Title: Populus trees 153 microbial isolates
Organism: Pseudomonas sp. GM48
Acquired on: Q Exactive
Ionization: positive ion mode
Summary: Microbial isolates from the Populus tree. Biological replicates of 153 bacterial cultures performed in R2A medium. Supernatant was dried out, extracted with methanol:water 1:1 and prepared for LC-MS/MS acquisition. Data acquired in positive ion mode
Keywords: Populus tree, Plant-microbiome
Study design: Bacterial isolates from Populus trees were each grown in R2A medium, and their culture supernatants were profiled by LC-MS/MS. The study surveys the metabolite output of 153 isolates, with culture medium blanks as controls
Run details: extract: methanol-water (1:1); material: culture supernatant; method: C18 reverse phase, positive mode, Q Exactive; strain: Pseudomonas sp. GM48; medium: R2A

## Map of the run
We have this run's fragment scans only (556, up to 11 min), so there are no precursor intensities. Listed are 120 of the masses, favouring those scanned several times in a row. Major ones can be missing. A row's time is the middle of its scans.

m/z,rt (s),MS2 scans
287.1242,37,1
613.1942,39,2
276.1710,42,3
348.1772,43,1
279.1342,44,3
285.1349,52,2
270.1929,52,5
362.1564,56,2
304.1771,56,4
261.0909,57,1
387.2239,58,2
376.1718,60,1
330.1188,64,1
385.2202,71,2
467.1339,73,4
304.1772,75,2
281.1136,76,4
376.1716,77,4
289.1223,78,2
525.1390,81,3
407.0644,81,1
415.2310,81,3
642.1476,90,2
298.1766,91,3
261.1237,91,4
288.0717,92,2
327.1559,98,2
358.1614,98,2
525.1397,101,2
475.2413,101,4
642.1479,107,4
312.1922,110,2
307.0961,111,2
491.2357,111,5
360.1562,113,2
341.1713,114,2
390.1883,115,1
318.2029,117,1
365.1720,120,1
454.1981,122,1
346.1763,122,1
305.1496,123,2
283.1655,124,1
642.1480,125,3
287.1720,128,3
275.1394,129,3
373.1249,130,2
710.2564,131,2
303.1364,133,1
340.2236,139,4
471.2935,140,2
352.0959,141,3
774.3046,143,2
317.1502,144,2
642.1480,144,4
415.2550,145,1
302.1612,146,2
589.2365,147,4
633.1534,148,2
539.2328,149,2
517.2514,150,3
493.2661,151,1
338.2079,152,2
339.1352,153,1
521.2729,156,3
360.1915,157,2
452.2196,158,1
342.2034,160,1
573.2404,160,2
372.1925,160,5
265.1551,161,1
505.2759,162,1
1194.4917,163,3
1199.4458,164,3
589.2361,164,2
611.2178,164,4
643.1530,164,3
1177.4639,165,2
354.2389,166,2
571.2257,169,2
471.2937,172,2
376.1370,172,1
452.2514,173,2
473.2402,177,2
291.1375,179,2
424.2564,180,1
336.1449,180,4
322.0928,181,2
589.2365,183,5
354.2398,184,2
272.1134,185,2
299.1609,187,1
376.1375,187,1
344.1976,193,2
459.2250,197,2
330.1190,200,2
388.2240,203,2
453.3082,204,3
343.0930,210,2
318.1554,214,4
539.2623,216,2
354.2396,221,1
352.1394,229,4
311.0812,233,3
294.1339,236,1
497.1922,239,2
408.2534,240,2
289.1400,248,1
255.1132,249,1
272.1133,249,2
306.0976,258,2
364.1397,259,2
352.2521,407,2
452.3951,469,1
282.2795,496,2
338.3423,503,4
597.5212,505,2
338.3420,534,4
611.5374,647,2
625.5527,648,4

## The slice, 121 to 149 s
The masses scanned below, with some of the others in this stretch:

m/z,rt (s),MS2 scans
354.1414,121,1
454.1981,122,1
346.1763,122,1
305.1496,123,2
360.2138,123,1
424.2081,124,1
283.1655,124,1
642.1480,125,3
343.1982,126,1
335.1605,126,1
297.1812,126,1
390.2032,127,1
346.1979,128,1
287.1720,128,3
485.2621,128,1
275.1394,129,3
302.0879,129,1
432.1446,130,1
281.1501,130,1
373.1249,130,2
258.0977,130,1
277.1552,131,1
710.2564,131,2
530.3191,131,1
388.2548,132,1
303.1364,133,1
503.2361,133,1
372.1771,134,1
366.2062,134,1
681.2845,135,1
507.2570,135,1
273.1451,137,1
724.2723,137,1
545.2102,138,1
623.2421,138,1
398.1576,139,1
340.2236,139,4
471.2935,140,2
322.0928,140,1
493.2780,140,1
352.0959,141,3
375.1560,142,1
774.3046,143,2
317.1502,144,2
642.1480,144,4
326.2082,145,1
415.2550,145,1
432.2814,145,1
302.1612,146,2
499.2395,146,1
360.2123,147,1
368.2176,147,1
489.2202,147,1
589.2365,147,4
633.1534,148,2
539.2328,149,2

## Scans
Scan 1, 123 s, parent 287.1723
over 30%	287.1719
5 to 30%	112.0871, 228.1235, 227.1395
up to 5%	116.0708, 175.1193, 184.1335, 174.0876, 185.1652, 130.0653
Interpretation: Likely formula C12H22N4O4 ([M+H]+, ion C12H23N4O4+).
Assigned peaks:
- m/z 112.0871 C5H10N3+ (C7H13NO4 lost)
- m/z 116.0708 C5H10NO2+ (C7H13N3O2 lost)
- m/z 130.0653 C9H8N+
- m/z 174.0876 C6H12N3O3+ (C6H11NO lost)
- m/z 175.1193 C6H15N4O2+ (C6H8O2 lost)
- m/z 184.1335 C10H18NO2+ (C2H5N3O2 lost)
- m/z 185.1652 C10H21N2O+ (C2H2N2O3 lost)
- m/z 227.1395 C11H19N2O3+ (CH4N2O lost)
- m/z 228.1235 C11H18NO4+ (CH5N3 lost)
- m/z 287.1719 C12H23N4O4+ (precursor)

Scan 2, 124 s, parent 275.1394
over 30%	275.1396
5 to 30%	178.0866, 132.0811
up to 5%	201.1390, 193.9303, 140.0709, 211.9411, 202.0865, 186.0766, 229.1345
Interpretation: Likely formula C15H18N2O3 ([M+H]+, ion C15H19N2O3+).
Assigned peaks:
- m/z 132.0811 C9H10N+ (C6H9NO3 lost)
- m/z 140.0709 C7H10NO2+ (C8H9NO lost)
- m/z 178.0866 C10H12NO2+ (C5H7NO lost)
- m/z 201.1390 C13H17N2+ (C2H2O3 lost)
- m/z 202.0865 C12H12NO2+ (C3H7NO lost)
- m/z 229.1345 C14H17N2O+ (CH2O2 lost)
- m/z 275.1396 C15H19N2O3+ (precursor)

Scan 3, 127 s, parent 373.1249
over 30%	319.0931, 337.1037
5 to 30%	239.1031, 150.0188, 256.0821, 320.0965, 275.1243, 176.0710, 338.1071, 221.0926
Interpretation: Likely formula C15H20N2O9 ([M+H]+, ion C15H21N2O9+).
Assigned peaks:
- m/z 150.0188 C7H4NO3+
- m/z 176.0710 C10H10NO2+ (C5H11NO7 lost)
- m/z 221.0926 C11H13N2O3+ (C4H8O6 lost)
- m/z 239.1031 C11H15N2O4+ (C4H6O5 lost)
- m/z 256.0821 C11H14NO6+ (C4H7NO3 lost)
- m/z 275.1243 C11H19N2O6+ (C4H2O3 lost)
- m/z 319.0931 C15H15N2O6+ (3 H2O lost)
- m/z 337.1037 C15H17N2O7+ (2 H2O lost)

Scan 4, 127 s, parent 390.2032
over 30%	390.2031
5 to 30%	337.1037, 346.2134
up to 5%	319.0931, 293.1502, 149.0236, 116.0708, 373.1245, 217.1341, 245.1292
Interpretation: Tentative composition C20H28N3O5+. A better scan would help confirm this.
Assigned peaks:
- m/z 116.0708 C5H10NO2+
- m/z 149.0236 C8H5O3+
- m/z 217.1341 C13H17N2O+ (C7H11NO4 lost)
- m/z 245.1292 C14H17N2O2+ (C6H11NO3 lost)
- m/z 293.1502 C15H21N2O4+ (C5H7NO lost)
- m/z 346.2134 C19H28N3O3+ (CO2 lost)
- m/z 390.2031 C20H28N3O5+ (precursor)

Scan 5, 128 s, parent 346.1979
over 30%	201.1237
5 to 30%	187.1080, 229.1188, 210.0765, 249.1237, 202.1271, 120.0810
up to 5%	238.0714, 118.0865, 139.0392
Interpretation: Likely formula C15H27N3O6 ([M+H]+, ion C15H28N3O6+).
Possible structures for C15H27N3O6 [M+H]+ (probability):
- Asp-Ile-Val, CCC(C)C(NC(=O)C(N)CC(=O)O)C(=O)NC(C(=O)O)C(C)C, p=0.04
- Asp-Leu-Val, CC(C)CC(NC(=O)C(N)CC(=O)O)C(=O)NC(C(=O)O)C(C)C, p=0.03
- Leu-Asp-Val, CC(C)CC(N)C(=O)NC(CC(=O)O)C(=O)NC(C(=O)O)C(C)C, p=0.03
- other, p=0.90
Assigned peaks:
- m/z 118.0865 C5H12NO2+
- m/z 120.0810 C8H10N+
- m/z 139.0392 C7H7O3+
- m/z 187.1080 C8H15N2O3+ (C7H13NO3 lost)
- m/z 201.1237 C9H17N2O3+ (C6H11NO3 lost)
- m/z 229.1188 C10H17N2O4+ (C5H11NO2 lost)
- m/z 249.1237 C13H17N2O3+

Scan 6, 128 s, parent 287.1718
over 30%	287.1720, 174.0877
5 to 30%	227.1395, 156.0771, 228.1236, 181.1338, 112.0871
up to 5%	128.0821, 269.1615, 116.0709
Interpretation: Likely formula C12H22N4O4 ([M+H]+, ion C12H23N4O4+).
Assigned peaks:
- m/z 112.0871 C5H10N3+ (C7H13NO4 lost)
- m/z 116.0709 C5H10NO2+ (C7H13N3O2 lost)
- m/z 128.0821 C5H10N3O+ (C7H13NO3 lost)
- m/z 156.0771 C6H10N3O2+ (C6H13NO2 lost)
- m/z 174.0877 C6H12N3O3+ (C6H11NO lost)
- m/z 181.1338 C10H17N2O+ (C2H6N2O3 lost)
- m/z 227.1395 C11H19N2O3+ (CH4N2O lost)
- m/z 228.1236 C11H18NO4+ (CH5N3 lost)
- m/z 269.1615 C12H21N4O3+ (H2O lost)
- m/z 287.1720 C12H23N4O4+ (precursor)

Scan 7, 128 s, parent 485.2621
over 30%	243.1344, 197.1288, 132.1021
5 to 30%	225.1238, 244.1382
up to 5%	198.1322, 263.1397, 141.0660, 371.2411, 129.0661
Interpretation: The ion is C22H37N4O8+.
Assigned peaks:
- m/z 132.1021 C6H14NO2+
- m/z 197.1288 C10H17N2O2+
- m/z 225.1238 C11H17N2O3+
- m/z 243.1344 C11H19N2O4+

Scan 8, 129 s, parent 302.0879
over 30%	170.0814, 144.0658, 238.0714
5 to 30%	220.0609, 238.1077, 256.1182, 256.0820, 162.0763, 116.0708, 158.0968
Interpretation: Likely formula C12H15NO8 ([M+H]+, ion C12H16NO8+).
Assigned peaks:
- m/z 116.0708 C5H10NO2+ (C7H6O6 lost)
- m/z 144.0658 C6H10NO3+ (C6H6O5 lost)
- m/z 162.0763 C6H12NO4+ (C6H4O4 lost)
- m/z 170.0814 C8H12NO3+ (C4H4O5 lost)
- m/z 220.0609 C11H10NO4+
- m/z 238.0714 C11H12NO5+ (CH2O2 + H2O lost)
- m/z 256.0820 C11H14NO6+ (CH2O2 lost)

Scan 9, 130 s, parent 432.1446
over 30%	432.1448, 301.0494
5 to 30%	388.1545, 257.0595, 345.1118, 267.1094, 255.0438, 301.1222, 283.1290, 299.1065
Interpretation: Tentative formulas, best first: C17H26N3O8S+ 0.28. Losses from the precursor: CO2 to 388.1545.

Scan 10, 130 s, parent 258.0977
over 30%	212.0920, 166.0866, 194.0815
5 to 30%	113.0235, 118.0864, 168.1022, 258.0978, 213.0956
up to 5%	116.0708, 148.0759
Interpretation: The ion is C11H16NO6+. Class: Carboxylic acids and derivatives.
Assigned peaks:
- m/z 113.0235 C5H5O3+ (C6H11NO3 lost)
- m/z 116.0708 C5H10NO2+ (C6H6O4 lost)
- m/z 118.0864 C5H12NO2+ (C6H4O4 lost)
- m/z 148.0759 C9H10NO+ (C2H6O5 lost)
- m/z 166.0866 C9H12NO2+ (C2H4O4 lost)
- m/z 168.1022 C9H14NO2+ (C2H2O4 lost)
- m/z 194.0815 C10H12NO3+ (CH2O2 + H2O lost)
- m/z 212.0920 C10H14NO4+ (CH2O2 lost)
- m/z 258.0978 C11H16NO6+ (precursor)

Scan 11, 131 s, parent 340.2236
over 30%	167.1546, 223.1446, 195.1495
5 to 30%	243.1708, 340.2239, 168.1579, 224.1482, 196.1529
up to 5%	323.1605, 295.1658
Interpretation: Tentative composition C17H30N3O4+.
Assigned peaks:
- m/z 167.1546 C10H19N2+ (C7H11NO4 lost)
- m/z 195.1495 C11H19N2O+ (C6H11NO3 lost)
- m/z 223.1446 C12H19N2O2+ (C5H11NO2 lost)
- m/z 243.1708 C12H23N2O3+ (C5H7NO lost)
- m/z 295.1658 C15H23N2O4+ (C2H7N lost)
- m/z 340.2239 C17H30N3O4+ (precursor)

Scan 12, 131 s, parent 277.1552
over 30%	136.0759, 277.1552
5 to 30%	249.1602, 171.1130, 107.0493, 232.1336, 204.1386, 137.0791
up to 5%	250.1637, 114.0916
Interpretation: Level 3: C15H20N2O3 | [M+H]+ | Cyclo(Tyr-Leu) or isomer | CC(C)CC1NC(=O)C(Cc2ccc(O)cc2)NC1=O.
Assigned peaks:
- m/z 107.0493 C7H7O+ (C8H14N2O2 lost)
- m/z 136.0759 C8H10NO+ (C7H11NO2 lost)
- m/z 171.1130 C8H15N2O2+ (C7H6O lost)
- m/z 232.1336 C14H18NO2+ (CH3NO lost)
- m/z 249.1602 C14H21N2O2+ (CO lost)
- m/z 277.1552 C15H21N2O3+ (precursor)

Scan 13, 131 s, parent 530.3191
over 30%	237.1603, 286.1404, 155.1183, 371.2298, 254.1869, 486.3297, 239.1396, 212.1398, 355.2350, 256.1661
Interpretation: Tentative composition C24H44N5O8+.
Assigned peaks:
- m/z 155.1183 C8H15N2O+
- m/z 212.1398 C10H18N3O2+
- m/z 237.1603 C13H21N2O2+
- m/z 239.1396 C12H19N2O3+
- m/z 254.1869 C13H24N3O2+
- m/z 256.1661 C12H22N3O3+
- m/z 286.1404 C12H20N3O5+
- m/z 355.2350 C17H31N4O4+ (C7H13NO4 lost)
- m/z 371.2298 C17H31N4O5+ (C7H13NO3 lost)
- m/z 486.3297 C23H44N5O6+ (CO2 lost)

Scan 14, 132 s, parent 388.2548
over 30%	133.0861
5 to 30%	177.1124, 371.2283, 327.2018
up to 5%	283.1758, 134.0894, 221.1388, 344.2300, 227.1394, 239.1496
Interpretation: C16H34O9, seen as [M+NH4]+; assigned to Octaethylene glycol, OCCOCCOCCOCCOCCOCCOCCOCCO.
Possible structures for C16H34O9 [M+NH4]+ (probability):
- Octaethylene glycol, OCCOCCOCCOCCOCCOCCOCCOCCO, p=0.90
- other, p=0.10
Assigned peaks:
- m/z 133.0861 C6H13O3+ (*CCOCCOCCO)
- m/z 177.1124 C8H17O4+ (*CCOCCOCCOCCO)
- m/z 283.1758 C12H27O7+ (*OCCOCCOCCOCCOCCOCCO)
- m/z 327.2018 C14H31O8+ (*OCCOCCOCCOCCOCCOCCOCCO)
- m/z 371.2283 C16H35O9+ (NH3 lost)

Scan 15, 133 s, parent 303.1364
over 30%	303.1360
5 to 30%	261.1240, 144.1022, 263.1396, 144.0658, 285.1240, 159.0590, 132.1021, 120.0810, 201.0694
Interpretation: Low-mass fragments fit 144.1022 C7H14NO2+, 144.0658 C6H10NO3+, 132.1021 C6H14NO2+, 120.0810 C8H10N+. Commonly read as 120.0810 (phenylalanine immonium), though other structures fit.

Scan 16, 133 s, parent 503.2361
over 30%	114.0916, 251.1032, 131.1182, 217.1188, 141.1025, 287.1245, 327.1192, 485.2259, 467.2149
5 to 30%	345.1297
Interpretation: Likely formula C21H34N4O10 ([M+H]+, ion C21H35N4O10+).
Assigned peaks:
- m/z 114.0916 C6H12NO+
- m/z 131.1182 C6H15N2O+
- m/z 141.1025 C7H13N2O+
- m/z 217.1188 C9H17N2O4+
- m/z 251.1032 C12H15N2O4+
- m/z 287.1245 C12H19N2O6+
- m/z 327.1192 C14H19N2O7+ (C7H16N2O3 lost)
- m/z 345.1297 C14H21N2O8+ (C7H14N2O2 lost)
- m/z 467.2149 C21H31N4O8+ (2 H2O lost)
- m/z 485.2259 C21H33N4O9+ (H2O lost)

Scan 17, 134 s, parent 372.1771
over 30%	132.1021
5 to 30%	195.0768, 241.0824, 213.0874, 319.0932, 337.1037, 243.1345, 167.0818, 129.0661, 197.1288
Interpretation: Likely formula C16H25N3O7 ([M+H]+, ion C16H26N3O7+).
Possible structures (probability):
- Glu-Glu-Ile, CCC(C)C(NC(=O)C(CCC(=O)O)NC(=O)C(N)CCC(=O)O)C(=O)O as [M+H-H2O]+, p=0.05
- Glu-Glu-Leu, CC(C)CC(NC(=O)C(CCC(=O)O)NC(=O)C(N)CCC(=O)O)C(=O)O as [M+H-H2O]+, p=0.04
- CCC(C)C(NC(=O)C(CCC(=O)O)NC(=O)C1CCC(=O)N1)C(=O)O as [M+H]+ (in silico), p=0.04
- other, p=0.87
Assigned peaks:
- m/z 129.0661 C5H9N2O2+
- m/z 132.1021 C6H14NO2+
- m/z 167.0818 C8H11N2O2+
- m/z 195.0768 C9H11N2O3+ (C7H15NO4 lost)
- m/z 197.1288 C10H17N2O2+ (C6H9NO5 lost)
- m/z 213.0874 C9H13N2O4+ (C7H13NO3 lost)
- m/z 241.0824 C10H13N2O5+ (C6H13NO2 lost)
- m/z 243.1345 C11H19N2O4+ (C5H7NO3 lost)

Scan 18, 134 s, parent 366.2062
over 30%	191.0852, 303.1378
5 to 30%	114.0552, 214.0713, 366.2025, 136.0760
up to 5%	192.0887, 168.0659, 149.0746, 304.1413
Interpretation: Tentative formulas, best first: C23H28NO3+ 0.77; C15H32N3O5S+ 0.22. Under C23H28NO3+: assigned product ions: 303.1378 C21H19O2+, 191.0852 C15H11+, 136.0760 C8H10NO+, 114.0552 C5H8NO2+.

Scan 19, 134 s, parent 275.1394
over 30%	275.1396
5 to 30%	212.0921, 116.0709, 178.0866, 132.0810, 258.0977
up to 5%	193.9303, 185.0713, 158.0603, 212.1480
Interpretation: Likely formula C15H18N2O3 ([M+H]+, ion C15H19N2O3+).
Assigned peaks:
- m/z 116.0709 C5H10NO2+ (C10H9NO lost)
- m/z 132.0810 C9H10N+ (C6H9NO3 lost)
- m/z 158.0603 C10H8NO+ (C5H11NO2 lost)
- m/z 178.0866 C10H12NO2+ (C5H7NO lost)
- m/z 185.0713 C11H9N2O+ (C4H10O2 lost)
- m/z 275.1396 C15H19N2O3+ (precursor)

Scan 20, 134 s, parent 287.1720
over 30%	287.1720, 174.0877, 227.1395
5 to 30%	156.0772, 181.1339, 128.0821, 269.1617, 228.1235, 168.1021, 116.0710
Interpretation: Likely formula C12H22N4O4 ([M+H]+, ion C12H23N4O4+).
Assigned peaks:
- m/z 116.0710 C5H10NO2+ (C7H13N3O2 lost)
- m/z 128.0821 C5H10N3O+ (C7H13NO3 lost)
- m/z 156.0772 C6H10N3O2+ (C6H13NO2 lost)
- m/z 168.1021 C9H14NO2+ (C3H9N3O2 lost)
- m/z 174.0877 C6H12N3O3+ (C6H11NO lost)
- m/z 181.1339 C10H17N2O+ (C2H6N2O3 lost)
- m/z 227.1395 C11H19N2O3+ (CH4N2O lost)
- m/z 228.1235 C11H18NO4+ (CH5N3 lost)
- m/z 269.1617 C12H21N4O3+ (H2O lost)
- m/z 287.1720 C12H23N4O4+ (precursor)

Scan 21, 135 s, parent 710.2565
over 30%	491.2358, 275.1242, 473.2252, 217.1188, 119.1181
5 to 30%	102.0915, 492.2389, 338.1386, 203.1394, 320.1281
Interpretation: Low-mass fragments fit 119.1181 C5H15N2O+, 102.0915 C5H12NO+.

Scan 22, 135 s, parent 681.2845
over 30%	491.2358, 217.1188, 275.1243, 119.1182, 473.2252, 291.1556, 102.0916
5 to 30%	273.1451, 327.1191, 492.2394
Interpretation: Tentative formulas, best first: C27H45N4O16+ 0.24; C36H45N2O9S+ 0.21. Low-mass fragments fit 119.1182 C5H15N2O+, 102.0916 C5H12NO+.

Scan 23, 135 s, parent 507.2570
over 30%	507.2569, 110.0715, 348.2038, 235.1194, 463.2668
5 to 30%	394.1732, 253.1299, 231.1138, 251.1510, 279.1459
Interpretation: Tentative composition C23H35N6O7+.
Assigned peaks:
- m/z 110.0715 C5H8N3+
- m/z 231.1138 C13H15N2O2+
- m/z 235.1194 C11H15N4O2+
- m/z 251.1510 C12H19N4O2+
- m/z 253.1299 C11H17N4O3+
- m/z 279.1459 C13H19N4O3+
- m/z 348.2038 C17H26N5O3+ (C6H9NO4 lost)
- m/z 394.1732 C17H24N5O6+ (C6H11NO lost)
- m/z 463.2668 C22H35N6O5+ (CO2 lost)
- m/z 507.2569 C23H35N6O7+ (precursor)

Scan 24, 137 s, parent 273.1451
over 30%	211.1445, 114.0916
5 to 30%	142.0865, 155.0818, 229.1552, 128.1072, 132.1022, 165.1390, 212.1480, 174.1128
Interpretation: Likely formula C12H20N2O5 ([M+H]+, ion C12H21N2O5+).
Assigned peaks:
- m/z 114.0916 C6H12NO+ (C6H9NO4 lost)
- m/z 128.1072 C7H14NO+ (C5H7NO4 lost)
- m/z 132.1022 C6H14NO2+ (C6H7NO3 lost)
- m/z 142.0865 C7H12NO2+ (C5H9NO3 lost)
- m/z 155.0818 C7H11N2O2+ (C5H10O3 lost)
- m/z 165.1390 C10H17N2+ (C2H4O5 lost)
- m/z 174.1128 C8H16NO3+ (C4H5NO2 lost)
- m/z 211.1445 C11H19N2O2+ (CH2O3 lost)
- m/z 229.1552 C11H21N2O3+ (CO2 lost)

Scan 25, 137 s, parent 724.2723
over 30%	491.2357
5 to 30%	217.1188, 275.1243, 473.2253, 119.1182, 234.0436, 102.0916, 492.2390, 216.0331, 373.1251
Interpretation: Tentative formulas, best first: C37H46N3O8S2+ 0.09. Low-mass fragments fit 119.1182 C5H15N2O+, 102.0916 C5H12NO+.

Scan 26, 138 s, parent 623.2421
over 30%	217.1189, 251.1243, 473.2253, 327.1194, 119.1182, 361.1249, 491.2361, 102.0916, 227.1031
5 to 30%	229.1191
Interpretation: Tentative formulas, best first: C24H39N4O15+ 0.35. Low-mass fragments fit 119.1182 C5H15N2O+, 102.0916 C5H12NO+.

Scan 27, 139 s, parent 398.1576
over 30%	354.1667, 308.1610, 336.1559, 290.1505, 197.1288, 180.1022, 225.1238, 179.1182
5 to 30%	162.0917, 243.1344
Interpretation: Not annotated.

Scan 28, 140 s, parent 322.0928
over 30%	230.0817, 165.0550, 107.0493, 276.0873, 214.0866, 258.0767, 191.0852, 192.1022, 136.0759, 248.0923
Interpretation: The ion is C15H16NO7+. Class: Carboxylic acids and derivatives.
Assigned peaks:
- m/z 107.0493 C7H7O+
- m/z 136.0759 C8H10NO+ (C7H6O6 lost)
- m/z 165.0550 C9H9O3+ (C6H7NO4 lost)
- m/z 192.1022 C11H14NO2+ (C4H2O5 lost)
- m/z 214.0866 C13H12NO2+ (C2H4O5 lost)
- m/z 230.0817 C13H12NO3+ (C2H4O4 lost)
- m/z 248.0923 C13H14NO4+ (C2H2O3 lost)
- m/z 258.0767 C14H12NO4+ (CH2O2 + H2O lost)
- m/z 276.0873 C14H14NO5+ (CH2O2 lost)

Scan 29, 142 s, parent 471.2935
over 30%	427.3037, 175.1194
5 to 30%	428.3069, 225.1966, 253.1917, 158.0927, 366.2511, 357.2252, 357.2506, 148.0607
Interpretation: Losses from the precursor: CO2 to 427.3037. Low-mass fragments fit 158.0927 C6H12N3O2+, 148.0607 C5H10NO4+.

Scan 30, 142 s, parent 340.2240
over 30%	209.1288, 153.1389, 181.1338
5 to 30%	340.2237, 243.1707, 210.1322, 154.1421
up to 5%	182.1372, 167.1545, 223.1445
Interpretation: Likely formula C17H29N3O4 ([M+H]+, ion C17H30N3O4+).
Assigned peaks:
- m/z 153.1389 C9H17N2+ (C8H13NO4 lost)
- m/z 181.1338 C10H17N2O+ (C7H13NO3 lost)
- m/z 209.1288 C11H17N2O2+ (C6H13NO2 lost)
- m/z 243.1707 C12H23N2O3+ (C5H7NO lost)
- m/z 340.2237 C17H30N3O4+ (precursor)

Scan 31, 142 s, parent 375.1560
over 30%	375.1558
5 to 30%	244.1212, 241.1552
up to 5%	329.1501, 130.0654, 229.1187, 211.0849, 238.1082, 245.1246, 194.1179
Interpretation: Tentative composition C19H23N2O6+. A better scan would help confirm this.
Assigned peaks:
- m/z 130.0654 C9H8N+
- m/z 194.1179 C11H16NO2+ (C8H7NO4 lost)
- m/z 211.0849 C10H13NO4+•
- m/z 229.1187 C10H17N2O4+ (C9H6O2 lost)
- m/z 238.1082 C12H16NO4+ (C7H7NO2 lost)
- m/z 244.1212 C14H16N2O2+•
- m/z 329.1501 C18H21N2O4+ (CH2O2 lost)
- m/z 375.1558 C19H23N2O6+ (precursor)

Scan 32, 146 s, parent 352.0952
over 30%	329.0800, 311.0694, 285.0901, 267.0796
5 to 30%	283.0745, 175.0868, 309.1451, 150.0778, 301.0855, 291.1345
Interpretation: Low-mass fragments fit 150.0778 C6H8N5+.

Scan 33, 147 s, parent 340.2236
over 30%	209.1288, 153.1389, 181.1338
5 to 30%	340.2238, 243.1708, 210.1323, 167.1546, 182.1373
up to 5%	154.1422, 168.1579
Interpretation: Likely formula C17H29N3O4 ([M+H]+, ion C17H30N3O4+).
Assigned peaks:
- m/z 153.1389 C9H17N2+ (C8H13NO4 lost)
- m/z 167.1546 C10H19N2+ (C7H11NO4 lost)
- m/z 181.1338 C10H17N2O+ (C7H13NO3 lost)
- m/z 209.1288 C11H17N2O2+ (C6H13NO2 lost)
- m/z 243.1708 C12H23N2O3+ (C5H7NO lost)
- m/z 340.2238 C17H30N3O4+ (precursor)

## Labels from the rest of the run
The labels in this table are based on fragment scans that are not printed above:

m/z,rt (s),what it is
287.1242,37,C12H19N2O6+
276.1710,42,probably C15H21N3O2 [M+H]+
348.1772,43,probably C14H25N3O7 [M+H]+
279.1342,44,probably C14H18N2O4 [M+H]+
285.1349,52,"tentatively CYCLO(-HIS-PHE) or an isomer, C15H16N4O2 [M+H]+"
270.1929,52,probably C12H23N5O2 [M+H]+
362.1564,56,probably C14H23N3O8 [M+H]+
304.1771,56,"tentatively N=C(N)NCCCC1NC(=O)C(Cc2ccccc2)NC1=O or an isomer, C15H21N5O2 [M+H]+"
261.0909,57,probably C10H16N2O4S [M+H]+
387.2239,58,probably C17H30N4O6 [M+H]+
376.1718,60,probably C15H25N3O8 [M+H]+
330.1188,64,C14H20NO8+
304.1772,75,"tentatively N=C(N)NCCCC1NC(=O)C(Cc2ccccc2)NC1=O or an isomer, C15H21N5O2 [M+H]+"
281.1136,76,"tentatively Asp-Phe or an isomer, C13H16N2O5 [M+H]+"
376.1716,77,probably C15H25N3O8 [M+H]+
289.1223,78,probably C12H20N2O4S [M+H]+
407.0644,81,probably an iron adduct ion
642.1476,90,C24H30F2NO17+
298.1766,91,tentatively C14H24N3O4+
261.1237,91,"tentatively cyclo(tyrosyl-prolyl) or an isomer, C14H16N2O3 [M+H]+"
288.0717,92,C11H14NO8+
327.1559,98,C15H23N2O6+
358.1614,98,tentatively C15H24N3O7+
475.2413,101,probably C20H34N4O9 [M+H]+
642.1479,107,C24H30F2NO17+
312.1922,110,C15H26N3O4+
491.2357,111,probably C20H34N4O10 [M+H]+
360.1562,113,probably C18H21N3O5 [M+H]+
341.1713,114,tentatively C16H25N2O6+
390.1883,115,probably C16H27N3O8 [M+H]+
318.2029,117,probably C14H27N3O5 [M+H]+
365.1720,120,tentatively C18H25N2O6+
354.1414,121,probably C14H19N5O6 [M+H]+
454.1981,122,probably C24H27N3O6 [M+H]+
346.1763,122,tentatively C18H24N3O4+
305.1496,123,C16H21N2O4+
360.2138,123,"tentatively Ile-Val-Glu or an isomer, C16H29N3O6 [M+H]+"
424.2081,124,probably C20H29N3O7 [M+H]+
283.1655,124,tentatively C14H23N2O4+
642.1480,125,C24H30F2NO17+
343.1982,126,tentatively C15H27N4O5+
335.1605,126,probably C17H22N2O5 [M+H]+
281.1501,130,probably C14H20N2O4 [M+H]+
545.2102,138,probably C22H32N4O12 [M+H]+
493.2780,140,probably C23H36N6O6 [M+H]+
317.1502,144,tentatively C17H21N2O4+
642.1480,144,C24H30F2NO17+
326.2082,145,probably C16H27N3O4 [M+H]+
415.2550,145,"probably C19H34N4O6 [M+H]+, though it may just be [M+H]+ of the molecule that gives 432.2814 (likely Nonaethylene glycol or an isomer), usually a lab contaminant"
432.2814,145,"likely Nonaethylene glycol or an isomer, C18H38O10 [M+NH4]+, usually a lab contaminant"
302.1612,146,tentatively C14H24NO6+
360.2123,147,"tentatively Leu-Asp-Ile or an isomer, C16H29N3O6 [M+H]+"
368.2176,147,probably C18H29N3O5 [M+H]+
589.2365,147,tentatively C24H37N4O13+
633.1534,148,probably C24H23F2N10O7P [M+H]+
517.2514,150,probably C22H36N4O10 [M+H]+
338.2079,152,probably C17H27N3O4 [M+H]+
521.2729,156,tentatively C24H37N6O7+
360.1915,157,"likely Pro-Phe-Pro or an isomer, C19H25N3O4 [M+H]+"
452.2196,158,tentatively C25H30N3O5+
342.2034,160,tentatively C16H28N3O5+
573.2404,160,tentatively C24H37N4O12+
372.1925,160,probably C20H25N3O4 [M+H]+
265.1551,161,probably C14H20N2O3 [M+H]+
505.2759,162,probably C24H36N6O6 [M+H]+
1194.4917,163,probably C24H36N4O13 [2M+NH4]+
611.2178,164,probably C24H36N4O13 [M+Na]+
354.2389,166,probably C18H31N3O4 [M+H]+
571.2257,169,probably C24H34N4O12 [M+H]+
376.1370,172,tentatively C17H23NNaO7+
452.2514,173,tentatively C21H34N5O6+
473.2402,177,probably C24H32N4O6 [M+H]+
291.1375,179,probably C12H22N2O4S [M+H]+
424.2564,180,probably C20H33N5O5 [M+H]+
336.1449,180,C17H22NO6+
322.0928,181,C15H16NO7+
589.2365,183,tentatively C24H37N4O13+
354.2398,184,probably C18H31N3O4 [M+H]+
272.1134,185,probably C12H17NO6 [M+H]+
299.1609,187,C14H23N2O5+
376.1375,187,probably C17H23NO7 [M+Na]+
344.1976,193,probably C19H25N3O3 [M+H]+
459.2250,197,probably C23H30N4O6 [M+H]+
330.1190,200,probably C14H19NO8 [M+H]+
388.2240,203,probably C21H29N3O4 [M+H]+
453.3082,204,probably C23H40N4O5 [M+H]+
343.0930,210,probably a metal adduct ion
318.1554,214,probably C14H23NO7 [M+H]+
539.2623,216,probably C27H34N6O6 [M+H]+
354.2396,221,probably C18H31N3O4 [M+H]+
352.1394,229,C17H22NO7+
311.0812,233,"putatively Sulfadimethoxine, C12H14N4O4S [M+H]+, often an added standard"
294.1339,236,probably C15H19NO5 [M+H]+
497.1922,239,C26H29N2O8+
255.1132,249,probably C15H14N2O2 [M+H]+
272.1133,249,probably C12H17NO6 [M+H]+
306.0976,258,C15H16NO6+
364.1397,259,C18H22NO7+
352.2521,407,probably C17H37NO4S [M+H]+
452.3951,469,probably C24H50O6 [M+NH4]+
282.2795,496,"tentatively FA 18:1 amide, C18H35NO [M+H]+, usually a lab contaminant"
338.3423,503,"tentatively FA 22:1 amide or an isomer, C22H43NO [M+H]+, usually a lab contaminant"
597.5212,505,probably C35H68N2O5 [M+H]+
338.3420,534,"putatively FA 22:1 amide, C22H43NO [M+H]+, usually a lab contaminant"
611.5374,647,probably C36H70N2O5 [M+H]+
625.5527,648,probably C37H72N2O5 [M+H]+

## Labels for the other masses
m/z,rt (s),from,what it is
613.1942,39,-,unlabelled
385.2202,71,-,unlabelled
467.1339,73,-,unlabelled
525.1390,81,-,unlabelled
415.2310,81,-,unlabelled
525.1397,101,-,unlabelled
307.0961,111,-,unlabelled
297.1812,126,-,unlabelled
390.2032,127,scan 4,tentatively C20H28N3O5+
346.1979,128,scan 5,probably C15H27N3O6 [M+H]+
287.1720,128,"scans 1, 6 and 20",probably C12H22N4O4 [M+H]+
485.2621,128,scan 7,C22H37N4O8+
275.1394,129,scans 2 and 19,probably C15H18N2O3 [M+H]+
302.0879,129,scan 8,probably C12H15NO8 [M+H]+
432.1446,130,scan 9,unlabelled
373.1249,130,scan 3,probably C15H20N2O9 [M+H]+
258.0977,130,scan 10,C11H16NO6+
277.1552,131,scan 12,"tentatively Cyclo(Tyr-Leu) or an isomer, C15H20N2O3 [M+H]+"
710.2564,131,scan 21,unlabelled
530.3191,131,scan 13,tentatively C24H44N5O8+
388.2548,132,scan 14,"Octaethylene glycol, C16H34O9 [M+NH4]+, usually a lab contaminant"
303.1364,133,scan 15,unlabelled
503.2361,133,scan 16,probably C21H34N4O10 [M+H]+
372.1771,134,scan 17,probably C16H25N3O7 [M+H]+
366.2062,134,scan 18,unlabelled
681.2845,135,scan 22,unlabelled
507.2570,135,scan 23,tentatively C23H35N6O7+
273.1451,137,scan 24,probably C12H20N2O5 [M+H]+
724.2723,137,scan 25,unlabelled
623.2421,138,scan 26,unlabelled
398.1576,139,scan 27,unlabelled
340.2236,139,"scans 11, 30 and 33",probably C17H29N3O4 [M+H]+
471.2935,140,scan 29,unlabelled
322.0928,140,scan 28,C15H16NO7+
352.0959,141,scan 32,unlabelled
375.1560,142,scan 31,tentatively C19H23N2O6+
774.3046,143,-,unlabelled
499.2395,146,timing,probably [M+H-H2O]+ of the molecule that gives 517.2514 (C22H36N4O10)
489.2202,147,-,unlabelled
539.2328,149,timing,probably [M+Na]+ of the molecule that gives 517.2514 (C22H36N4O10)
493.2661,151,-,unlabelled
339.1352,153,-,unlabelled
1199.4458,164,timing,probably [2M+Na]+ of the molecule that gives 611.2178 (C24H36N4O13)
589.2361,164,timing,probably [M+H]+ of the molecule that gives 611.2178 (C24H36N4O13)
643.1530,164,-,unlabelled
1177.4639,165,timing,probably [2M+H]+ of the molecule that gives 611.2178 (C24H36N4O13)
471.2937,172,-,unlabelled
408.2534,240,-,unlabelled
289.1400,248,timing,probably [M+NH4]+ of the molecule that gives 272.1133 (C12H17NO6)

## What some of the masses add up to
- At 150 s, 3 masses probably come from one molecule, C22H36N4O10: 517.2514 [M+H]+, 539.2328 [M+Na]+ and 499.2395 [M+H-H2O]+.
- At 164 s, 4 masses probably come from one molecule, C24H36N4O13: 611.2178 [M+Na]+, 589.2361 [M+H]+, 1177.4639 [2M+H]+ and 1199.4458 [2M+Na]+.
- At 249 s, 2 masses probably come from one molecule, C12H17NO6: 272.1133 [M+H]+ and 289.1400 [M+NH4]+.